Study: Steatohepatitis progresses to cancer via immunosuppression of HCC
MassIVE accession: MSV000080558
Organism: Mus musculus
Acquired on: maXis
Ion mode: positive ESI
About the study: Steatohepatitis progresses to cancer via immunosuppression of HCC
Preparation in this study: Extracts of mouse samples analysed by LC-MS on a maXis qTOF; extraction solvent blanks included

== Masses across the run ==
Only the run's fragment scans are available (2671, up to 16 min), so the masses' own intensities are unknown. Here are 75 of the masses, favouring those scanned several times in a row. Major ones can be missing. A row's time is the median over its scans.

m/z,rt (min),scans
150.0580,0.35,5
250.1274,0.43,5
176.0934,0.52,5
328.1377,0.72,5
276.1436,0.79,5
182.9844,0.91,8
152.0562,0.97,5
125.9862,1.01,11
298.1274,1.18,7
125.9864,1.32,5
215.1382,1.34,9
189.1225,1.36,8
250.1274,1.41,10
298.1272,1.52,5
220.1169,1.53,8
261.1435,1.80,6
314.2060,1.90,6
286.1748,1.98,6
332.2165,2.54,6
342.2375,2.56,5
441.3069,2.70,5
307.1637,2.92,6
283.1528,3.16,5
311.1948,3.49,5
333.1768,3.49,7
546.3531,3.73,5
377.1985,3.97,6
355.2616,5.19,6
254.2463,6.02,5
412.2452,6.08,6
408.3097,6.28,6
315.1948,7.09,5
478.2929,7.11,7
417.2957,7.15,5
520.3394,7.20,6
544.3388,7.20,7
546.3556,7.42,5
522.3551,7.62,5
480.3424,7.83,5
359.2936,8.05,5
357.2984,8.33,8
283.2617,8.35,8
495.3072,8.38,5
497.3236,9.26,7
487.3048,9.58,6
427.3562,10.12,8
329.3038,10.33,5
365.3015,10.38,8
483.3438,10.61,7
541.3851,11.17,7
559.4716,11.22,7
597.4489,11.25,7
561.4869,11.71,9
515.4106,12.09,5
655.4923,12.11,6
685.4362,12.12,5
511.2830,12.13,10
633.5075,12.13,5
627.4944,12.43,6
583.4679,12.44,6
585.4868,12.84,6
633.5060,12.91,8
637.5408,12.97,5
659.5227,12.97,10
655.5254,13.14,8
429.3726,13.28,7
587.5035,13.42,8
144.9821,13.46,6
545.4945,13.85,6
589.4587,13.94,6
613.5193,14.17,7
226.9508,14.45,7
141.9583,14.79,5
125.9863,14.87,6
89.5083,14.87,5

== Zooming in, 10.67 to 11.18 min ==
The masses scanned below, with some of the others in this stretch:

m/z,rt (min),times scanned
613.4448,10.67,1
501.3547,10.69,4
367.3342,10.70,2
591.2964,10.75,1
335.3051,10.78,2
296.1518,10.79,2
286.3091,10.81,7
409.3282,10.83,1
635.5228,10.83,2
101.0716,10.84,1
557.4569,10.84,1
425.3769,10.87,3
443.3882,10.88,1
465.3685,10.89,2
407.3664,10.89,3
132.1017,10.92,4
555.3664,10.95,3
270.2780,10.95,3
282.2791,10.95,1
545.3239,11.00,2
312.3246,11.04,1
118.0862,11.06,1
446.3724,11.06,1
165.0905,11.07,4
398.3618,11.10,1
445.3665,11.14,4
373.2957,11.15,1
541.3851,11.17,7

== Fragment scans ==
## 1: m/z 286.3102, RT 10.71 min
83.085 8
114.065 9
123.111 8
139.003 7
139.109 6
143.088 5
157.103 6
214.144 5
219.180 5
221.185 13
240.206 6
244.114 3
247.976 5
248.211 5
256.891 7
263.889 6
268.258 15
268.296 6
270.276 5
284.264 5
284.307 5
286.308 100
Ion formula probably C18H40NO+. A better scan would help confirm this.

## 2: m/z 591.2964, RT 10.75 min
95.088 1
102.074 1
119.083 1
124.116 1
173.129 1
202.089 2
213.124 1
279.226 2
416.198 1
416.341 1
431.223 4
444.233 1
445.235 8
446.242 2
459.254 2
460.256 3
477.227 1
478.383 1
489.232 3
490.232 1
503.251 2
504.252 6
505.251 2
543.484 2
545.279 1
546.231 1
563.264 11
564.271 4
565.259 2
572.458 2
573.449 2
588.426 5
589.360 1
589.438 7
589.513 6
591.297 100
Precursor loses C2H4 to 563.264, C5H8O4 to 459.254, C6H10O4 to 445.235. No confident formula. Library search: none.

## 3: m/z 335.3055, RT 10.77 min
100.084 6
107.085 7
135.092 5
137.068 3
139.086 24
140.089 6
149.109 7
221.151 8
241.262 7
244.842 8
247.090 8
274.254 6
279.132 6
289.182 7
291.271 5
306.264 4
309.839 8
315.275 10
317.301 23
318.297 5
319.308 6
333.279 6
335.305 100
Ion formula probably C21H39N2O+. A better scan would help confirm this.

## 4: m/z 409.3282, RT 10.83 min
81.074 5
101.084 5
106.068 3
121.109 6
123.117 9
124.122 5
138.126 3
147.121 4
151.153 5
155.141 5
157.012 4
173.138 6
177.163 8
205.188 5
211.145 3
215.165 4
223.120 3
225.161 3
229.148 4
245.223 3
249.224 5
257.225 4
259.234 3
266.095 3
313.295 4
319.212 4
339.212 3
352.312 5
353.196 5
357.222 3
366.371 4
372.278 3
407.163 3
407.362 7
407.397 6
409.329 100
Ion formula probably C25H45O4+. A better scan would help confirm this.

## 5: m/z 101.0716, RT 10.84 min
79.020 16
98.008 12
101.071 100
Ion formula probably C4H9N2O+. A better scan would help confirm this.

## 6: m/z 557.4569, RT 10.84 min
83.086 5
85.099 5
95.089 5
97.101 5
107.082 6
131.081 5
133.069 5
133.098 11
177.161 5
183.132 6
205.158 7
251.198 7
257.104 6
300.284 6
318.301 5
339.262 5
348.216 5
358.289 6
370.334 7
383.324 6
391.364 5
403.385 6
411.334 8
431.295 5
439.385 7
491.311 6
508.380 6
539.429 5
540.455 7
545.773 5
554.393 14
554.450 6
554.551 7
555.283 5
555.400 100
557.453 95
Ion formula probably C36H61O4+. A better scan would help confirm this.

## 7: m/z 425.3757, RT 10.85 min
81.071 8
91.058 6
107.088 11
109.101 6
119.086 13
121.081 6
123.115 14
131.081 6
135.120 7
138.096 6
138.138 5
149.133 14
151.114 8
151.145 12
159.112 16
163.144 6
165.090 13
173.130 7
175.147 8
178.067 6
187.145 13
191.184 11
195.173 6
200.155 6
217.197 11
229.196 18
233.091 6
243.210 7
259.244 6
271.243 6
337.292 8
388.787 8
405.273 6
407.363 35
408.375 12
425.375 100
Ion formula C30H49O+; adduct and structure open.

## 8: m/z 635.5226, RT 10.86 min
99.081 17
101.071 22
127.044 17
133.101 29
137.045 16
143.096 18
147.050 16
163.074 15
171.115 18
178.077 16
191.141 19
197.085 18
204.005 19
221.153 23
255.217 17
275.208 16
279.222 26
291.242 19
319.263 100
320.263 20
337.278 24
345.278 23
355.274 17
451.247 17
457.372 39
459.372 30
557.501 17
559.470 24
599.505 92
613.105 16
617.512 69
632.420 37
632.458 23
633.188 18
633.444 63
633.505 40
Ion formula probably C39H71O6+.

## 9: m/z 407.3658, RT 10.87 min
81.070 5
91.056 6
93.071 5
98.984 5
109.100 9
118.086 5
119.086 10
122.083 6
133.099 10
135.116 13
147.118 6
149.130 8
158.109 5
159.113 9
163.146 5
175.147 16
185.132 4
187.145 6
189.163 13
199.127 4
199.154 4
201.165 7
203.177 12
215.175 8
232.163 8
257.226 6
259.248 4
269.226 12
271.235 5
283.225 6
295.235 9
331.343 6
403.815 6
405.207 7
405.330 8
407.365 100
Ion formula probably C30H47+.

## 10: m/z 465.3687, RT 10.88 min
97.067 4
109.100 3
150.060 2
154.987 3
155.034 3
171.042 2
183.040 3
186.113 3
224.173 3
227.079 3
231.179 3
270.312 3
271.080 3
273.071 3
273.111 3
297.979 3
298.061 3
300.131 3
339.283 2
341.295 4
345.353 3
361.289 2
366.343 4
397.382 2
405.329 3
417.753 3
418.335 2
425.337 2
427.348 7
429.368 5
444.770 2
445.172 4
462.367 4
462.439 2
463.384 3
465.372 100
Ion formula C30H50NaO2+; adduct and structure open. Another ion of the same compound would help confirm this.

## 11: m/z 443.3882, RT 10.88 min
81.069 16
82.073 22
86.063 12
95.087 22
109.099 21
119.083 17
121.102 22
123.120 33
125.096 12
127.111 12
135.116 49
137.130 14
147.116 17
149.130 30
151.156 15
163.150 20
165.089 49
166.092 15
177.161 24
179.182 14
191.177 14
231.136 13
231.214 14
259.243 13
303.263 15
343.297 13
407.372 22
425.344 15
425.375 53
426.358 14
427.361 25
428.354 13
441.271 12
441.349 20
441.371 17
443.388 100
Ion formula C30H51O2+; adduct and structure open.

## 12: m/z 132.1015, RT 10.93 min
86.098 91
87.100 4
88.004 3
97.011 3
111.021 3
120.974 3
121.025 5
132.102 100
[M+H]+ of C6H13NO2; probably Leucine, CC(C)CC(N)C(=O)O or a near isomer. Class: Carboxylic acids and derivatives.
Fragment ions:
  86.098: C5H12N+
  132.102: precursor

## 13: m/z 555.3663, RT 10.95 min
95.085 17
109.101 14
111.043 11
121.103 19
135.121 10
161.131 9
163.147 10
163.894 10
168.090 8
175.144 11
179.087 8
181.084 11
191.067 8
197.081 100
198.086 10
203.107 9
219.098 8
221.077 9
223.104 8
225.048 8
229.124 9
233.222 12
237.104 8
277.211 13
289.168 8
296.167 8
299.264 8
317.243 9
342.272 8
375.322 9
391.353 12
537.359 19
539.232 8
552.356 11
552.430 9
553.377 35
Ion formula probably C34H51O6+.
Fragment ions:
  95.085: C7H11+
  109.101: C8H13+
  111.043: C6H7O2+
  161.131: C12H17+
  163.147: C12H19+
  179.087: C14H11+
  181.084: C10H13O3+
  197.081: C10H13O4+
  203.107: C13H15O2+
  317.243: C21H33O2+
  375.322: C25H43O2+
  391.353: C26H47O2+
  537.359: C34H49O5+

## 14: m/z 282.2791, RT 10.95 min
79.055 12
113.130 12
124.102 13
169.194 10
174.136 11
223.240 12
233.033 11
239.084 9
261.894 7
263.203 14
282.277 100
Ion formula probably C18H36NO+. A better scan would help confirm this.

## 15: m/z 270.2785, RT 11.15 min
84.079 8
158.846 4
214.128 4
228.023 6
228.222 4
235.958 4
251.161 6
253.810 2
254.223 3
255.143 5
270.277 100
Ion formula probably C17H36NO+.

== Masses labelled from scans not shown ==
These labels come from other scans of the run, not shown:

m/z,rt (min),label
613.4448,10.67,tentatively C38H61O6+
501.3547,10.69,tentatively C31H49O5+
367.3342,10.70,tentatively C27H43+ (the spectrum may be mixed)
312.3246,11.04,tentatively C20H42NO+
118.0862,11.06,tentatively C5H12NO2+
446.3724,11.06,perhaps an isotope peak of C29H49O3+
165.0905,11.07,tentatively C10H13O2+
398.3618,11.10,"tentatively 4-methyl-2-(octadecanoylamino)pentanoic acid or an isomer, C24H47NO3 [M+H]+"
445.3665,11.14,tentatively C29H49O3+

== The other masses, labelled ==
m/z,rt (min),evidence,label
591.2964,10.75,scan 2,unknown
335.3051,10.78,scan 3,tentatively C21H39N2O+
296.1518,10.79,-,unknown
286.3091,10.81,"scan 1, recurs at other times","tentatively C18H40NO+ (perhaps background, or a peak's tail)"
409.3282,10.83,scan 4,tentatively C25H45O4+
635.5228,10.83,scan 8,tentatively C39H71O6+
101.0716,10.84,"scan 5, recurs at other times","tentatively C4H9N2O+ (perhaps background, or a peak's tail)"
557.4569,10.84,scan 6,tentatively C36H61O4+
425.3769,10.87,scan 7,probably C30H49O+
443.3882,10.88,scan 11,probably C30H51O2+
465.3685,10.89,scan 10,probably C30H50NaO2+
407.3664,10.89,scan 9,tentatively C30H47+
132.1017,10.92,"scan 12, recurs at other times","likely Leucine or an isomer, C6H13NO2 [M+H]+ (perhaps background, or a peak's tail)"
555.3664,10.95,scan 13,tentatively C34H51O6+
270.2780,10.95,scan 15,tentatively C17H36NO+
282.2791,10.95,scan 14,tentatively C18H36NO+
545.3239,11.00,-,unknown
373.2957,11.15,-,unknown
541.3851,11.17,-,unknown